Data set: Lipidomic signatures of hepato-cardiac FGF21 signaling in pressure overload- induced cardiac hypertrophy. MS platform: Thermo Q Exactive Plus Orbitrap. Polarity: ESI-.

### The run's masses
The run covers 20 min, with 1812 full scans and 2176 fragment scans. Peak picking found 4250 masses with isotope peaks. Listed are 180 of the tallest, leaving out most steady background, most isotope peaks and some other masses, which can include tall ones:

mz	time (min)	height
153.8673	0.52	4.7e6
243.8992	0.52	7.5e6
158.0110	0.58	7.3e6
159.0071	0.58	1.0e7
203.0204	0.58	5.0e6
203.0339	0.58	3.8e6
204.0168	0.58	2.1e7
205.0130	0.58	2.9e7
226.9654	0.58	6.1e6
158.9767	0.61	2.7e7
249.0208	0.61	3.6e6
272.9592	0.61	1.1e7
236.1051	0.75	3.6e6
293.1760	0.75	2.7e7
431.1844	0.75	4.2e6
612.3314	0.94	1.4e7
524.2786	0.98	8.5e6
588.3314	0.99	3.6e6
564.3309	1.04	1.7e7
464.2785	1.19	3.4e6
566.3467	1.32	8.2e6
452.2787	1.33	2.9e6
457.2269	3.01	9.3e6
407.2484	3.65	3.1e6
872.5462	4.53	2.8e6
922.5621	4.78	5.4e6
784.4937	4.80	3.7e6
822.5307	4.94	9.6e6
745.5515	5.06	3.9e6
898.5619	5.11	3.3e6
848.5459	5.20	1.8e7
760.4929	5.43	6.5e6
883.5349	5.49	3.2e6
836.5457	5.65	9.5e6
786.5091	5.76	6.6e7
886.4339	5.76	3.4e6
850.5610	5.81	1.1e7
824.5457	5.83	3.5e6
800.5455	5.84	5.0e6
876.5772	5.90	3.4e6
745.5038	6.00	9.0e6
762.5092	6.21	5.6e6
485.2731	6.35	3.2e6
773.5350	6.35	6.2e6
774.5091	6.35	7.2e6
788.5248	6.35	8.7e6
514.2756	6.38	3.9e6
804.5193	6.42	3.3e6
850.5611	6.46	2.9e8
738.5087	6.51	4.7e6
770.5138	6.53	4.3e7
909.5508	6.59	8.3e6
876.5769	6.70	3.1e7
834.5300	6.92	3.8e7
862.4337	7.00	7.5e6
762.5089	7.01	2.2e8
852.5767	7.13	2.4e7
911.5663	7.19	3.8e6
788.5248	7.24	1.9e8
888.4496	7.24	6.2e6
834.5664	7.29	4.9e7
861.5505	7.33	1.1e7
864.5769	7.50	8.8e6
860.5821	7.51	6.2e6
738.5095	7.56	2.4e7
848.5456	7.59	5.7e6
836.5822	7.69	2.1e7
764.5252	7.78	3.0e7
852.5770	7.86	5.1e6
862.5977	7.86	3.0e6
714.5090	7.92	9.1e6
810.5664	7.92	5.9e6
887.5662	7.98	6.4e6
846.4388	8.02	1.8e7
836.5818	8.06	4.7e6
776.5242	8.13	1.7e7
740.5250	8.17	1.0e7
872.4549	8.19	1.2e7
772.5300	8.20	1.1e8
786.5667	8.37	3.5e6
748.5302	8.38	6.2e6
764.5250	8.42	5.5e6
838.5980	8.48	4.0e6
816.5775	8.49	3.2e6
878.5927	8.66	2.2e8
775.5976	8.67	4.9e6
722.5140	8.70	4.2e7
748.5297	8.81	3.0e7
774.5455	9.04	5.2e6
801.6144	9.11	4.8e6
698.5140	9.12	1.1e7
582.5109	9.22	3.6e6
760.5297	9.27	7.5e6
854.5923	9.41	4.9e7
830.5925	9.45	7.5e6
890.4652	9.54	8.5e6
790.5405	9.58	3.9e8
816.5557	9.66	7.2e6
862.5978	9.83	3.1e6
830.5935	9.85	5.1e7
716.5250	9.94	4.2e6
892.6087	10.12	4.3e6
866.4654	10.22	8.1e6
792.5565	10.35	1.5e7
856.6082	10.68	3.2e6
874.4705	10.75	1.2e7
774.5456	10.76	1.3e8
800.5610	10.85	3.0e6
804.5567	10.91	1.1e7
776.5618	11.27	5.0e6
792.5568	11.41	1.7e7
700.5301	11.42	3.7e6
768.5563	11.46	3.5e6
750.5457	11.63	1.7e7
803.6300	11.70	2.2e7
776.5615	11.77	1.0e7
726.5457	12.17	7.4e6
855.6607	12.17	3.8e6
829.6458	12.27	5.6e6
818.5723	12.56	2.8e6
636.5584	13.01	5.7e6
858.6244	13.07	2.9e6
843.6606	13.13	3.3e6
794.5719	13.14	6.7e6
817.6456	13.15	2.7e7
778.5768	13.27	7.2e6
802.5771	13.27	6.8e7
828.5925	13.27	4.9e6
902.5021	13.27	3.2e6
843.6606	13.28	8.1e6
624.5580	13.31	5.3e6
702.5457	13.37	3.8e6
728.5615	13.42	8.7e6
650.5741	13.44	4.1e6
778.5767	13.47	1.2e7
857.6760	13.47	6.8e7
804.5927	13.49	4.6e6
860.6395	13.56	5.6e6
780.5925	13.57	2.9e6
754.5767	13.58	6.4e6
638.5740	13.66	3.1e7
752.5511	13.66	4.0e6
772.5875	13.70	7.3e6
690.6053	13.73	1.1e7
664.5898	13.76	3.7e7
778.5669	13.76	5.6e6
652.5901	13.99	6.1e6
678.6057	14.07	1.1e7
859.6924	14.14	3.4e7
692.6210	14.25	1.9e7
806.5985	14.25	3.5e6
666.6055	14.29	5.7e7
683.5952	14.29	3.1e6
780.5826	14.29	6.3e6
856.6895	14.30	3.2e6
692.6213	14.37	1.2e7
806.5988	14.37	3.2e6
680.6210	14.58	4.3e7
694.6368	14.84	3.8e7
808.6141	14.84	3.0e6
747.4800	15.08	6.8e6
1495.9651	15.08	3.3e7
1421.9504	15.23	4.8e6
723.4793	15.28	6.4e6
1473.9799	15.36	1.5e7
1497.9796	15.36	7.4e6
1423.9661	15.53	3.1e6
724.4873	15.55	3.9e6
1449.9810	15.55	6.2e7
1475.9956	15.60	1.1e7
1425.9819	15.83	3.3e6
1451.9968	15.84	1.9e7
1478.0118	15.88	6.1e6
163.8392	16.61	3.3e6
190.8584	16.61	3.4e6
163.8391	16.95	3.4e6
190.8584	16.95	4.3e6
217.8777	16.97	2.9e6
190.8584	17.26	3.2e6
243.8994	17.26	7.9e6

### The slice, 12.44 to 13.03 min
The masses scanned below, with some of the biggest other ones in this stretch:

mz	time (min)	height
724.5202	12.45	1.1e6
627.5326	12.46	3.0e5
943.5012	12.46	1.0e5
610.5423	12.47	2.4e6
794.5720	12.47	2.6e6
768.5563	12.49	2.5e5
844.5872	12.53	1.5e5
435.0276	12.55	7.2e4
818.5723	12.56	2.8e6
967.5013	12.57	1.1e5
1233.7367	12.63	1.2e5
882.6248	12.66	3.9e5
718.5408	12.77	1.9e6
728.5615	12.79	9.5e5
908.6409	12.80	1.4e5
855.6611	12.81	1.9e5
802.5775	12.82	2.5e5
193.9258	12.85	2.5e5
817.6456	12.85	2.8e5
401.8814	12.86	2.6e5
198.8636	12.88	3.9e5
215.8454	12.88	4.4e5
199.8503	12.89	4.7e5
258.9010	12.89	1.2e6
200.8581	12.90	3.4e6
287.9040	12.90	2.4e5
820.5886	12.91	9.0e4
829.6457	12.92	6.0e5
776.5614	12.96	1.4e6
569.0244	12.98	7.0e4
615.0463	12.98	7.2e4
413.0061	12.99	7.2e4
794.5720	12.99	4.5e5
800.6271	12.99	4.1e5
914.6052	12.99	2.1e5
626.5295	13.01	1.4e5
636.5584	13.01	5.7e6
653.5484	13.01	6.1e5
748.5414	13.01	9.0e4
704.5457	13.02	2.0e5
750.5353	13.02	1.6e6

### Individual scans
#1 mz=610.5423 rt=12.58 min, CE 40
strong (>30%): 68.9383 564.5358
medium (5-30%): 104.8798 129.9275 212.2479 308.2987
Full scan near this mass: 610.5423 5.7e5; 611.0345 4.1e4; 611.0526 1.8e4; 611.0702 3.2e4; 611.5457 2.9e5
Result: Ion formula probably C37H72NO5-.
Peaks:
m/z 564.5358 C36H70NO3- (CH2O2 lost)

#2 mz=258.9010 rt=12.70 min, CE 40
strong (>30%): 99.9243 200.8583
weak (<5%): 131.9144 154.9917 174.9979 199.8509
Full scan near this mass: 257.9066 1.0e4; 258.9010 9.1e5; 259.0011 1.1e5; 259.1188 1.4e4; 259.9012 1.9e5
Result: Reads as inorganic or metal-containing ion.

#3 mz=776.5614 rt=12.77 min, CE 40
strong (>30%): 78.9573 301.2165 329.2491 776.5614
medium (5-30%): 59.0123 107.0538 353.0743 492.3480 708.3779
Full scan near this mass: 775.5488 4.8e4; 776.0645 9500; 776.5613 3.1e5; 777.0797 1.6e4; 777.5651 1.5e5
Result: [M-H]- of PE O-40:6, C45H80NO7P.
Peaks:
m/z 301.2165 C20H29O2-
m/z 329.2491 C22H33O2-
m/z 776.5614 C45H79NO7P- precursor

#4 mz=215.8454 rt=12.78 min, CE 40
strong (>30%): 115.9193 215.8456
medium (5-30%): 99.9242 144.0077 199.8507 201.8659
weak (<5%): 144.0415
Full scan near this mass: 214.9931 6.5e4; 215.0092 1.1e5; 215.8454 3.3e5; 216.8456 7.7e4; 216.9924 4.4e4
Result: Reads as inorganic or metal-containing ion.

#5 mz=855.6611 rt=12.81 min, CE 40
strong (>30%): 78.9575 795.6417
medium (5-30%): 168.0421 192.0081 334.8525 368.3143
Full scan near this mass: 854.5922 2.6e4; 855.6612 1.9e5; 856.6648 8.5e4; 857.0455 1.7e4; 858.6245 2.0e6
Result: SM 42:3;O2, C47H91N2O6P, [M+HCOO]-; sphingomyelin by its class-specific fragments.
Peaks:
m/z 168.0421 C4H11NO4P-

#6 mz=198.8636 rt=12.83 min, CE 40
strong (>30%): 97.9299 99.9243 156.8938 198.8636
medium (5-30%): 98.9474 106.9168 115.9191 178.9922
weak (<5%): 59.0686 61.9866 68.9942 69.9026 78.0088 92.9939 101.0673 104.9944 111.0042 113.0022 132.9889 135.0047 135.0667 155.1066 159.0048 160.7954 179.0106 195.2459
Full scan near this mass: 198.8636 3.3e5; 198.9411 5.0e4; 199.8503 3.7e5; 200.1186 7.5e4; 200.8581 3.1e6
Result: Reads as inorganic or metal-containing ion.

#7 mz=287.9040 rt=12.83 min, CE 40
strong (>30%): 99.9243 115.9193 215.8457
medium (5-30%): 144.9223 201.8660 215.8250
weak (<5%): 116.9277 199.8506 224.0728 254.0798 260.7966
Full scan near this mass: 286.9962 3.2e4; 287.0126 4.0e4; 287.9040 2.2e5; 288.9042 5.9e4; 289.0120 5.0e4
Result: Reads as inorganic or metal-containing ion.

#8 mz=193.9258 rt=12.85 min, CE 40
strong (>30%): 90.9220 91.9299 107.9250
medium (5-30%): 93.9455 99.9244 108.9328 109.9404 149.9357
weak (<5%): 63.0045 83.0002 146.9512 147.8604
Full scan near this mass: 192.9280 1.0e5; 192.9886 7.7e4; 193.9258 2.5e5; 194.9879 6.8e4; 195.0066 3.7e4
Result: Reads as inorganic or metal-containing ion.

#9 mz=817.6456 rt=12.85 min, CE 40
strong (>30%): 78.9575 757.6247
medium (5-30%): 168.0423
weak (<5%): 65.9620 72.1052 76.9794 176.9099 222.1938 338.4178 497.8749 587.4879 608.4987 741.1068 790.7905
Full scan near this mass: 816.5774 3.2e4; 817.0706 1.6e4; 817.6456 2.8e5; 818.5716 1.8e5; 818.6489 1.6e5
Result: sphingomyelin; SM 39:1;O2; C44H89N2O6P; [M+HCOO]-. Sum composition; the individual chains are not resolved.
Peaks:
m/z 168.0423 C4H11NO4P-

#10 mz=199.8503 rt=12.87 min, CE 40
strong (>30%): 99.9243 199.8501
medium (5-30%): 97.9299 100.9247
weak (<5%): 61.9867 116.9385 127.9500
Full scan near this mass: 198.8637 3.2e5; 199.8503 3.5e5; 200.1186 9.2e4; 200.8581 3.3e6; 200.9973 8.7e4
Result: Reads as inorganic or metal-containing ion.

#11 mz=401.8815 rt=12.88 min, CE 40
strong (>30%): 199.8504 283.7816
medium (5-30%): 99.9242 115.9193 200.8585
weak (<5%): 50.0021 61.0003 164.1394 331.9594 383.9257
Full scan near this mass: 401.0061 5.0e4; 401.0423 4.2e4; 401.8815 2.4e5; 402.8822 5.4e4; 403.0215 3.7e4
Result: Reads as inorganic or metal-containing ion.

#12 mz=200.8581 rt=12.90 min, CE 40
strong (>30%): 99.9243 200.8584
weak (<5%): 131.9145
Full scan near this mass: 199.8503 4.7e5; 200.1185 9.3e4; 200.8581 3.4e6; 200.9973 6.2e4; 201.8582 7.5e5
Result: Reads as inorganic or metal-containing ion.

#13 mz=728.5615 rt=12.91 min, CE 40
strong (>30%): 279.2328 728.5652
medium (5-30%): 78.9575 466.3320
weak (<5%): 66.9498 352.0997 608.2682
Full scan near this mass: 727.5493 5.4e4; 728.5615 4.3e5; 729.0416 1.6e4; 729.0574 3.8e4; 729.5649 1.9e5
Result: Likely formula C41H80NO7P ([M-H]-, ion C41H79NO7P-).
Peaks:
m/z 279.2328 C18H31O2-
m/z 728.5652 C41H79NO7P- precursor

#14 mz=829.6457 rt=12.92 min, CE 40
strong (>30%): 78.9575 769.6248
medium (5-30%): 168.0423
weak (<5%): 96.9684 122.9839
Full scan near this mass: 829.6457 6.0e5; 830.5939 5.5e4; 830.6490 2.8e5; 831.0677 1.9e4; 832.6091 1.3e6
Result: Fragments are those of a sphingomyelin. Mass fits SM 40:2;O2, C45H89N2O6P, as [M+HCOO]-.
Peaks:
m/z 168.0423 C4H11NO4P-

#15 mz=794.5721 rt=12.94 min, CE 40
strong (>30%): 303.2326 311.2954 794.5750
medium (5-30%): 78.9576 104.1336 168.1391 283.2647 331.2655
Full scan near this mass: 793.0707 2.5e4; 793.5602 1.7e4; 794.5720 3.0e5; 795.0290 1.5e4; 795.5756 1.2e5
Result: Likely formula C45H82NO8P ([M-H]-, ion C45H81NO8P-). Class: Glycerophospholipids.
Peaks:
m/z 168.1391 C10H18NO-
m/z 283.2647 C18H35O2-
m/z 303.2326 C20H31O2-
m/z 311.2954 C20H39O2-
m/z 794.5750 C45H81NO8P- precursor

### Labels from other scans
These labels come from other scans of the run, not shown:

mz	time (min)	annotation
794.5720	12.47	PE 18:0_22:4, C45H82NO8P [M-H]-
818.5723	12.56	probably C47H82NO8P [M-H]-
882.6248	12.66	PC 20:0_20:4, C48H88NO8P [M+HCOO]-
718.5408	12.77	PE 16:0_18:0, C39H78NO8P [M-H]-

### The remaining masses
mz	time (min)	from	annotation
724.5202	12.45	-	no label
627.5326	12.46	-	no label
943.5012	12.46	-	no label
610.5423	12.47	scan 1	tentatively C37H72NO5-
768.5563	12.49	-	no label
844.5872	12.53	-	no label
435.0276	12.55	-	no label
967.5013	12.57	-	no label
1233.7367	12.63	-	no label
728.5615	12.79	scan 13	probably C41H80NO7P [M-H]-
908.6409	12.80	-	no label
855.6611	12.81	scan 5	SM 42:3;O2, C47H91N2O6P [M+HCOO]-
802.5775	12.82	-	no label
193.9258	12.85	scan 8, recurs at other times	probably an inorganic or metal-containing ion (perhaps background, or a peak's tail)
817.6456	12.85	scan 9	SM 39:1;O2, C44H89N2O6P [M+HCOO]-
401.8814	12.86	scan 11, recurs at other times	probably an inorganic or metal-containing ion (perhaps background, or a peak's tail)
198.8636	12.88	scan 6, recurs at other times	probably an inorganic or metal-containing ion (perhaps background, or a peak's tail)
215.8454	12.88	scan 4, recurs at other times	probably an inorganic or metal-containing ion (perhaps background, or a peak's tail)
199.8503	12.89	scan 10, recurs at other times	probably an inorganic or metal-containing ion (perhaps background, or a peak's tail)
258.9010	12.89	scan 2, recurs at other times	probably an inorganic or metal-containing ion (perhaps background, or a peak's tail)
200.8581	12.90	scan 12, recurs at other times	probably an inorganic or metal-containing ion (perhaps background, or a peak's tail)
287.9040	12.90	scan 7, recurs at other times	probably an inorganic or metal-containing ion (perhaps background, or a peak's tail)
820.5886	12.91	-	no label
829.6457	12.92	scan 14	SM 40:2;O2, C45H89N2O6P [M+HCOO]-
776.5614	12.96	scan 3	PE O-40:6, C45H80NO7P [M-H]-
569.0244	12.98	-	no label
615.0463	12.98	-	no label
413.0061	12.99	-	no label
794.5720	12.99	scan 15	probably C45H82NO8P [M-H]-
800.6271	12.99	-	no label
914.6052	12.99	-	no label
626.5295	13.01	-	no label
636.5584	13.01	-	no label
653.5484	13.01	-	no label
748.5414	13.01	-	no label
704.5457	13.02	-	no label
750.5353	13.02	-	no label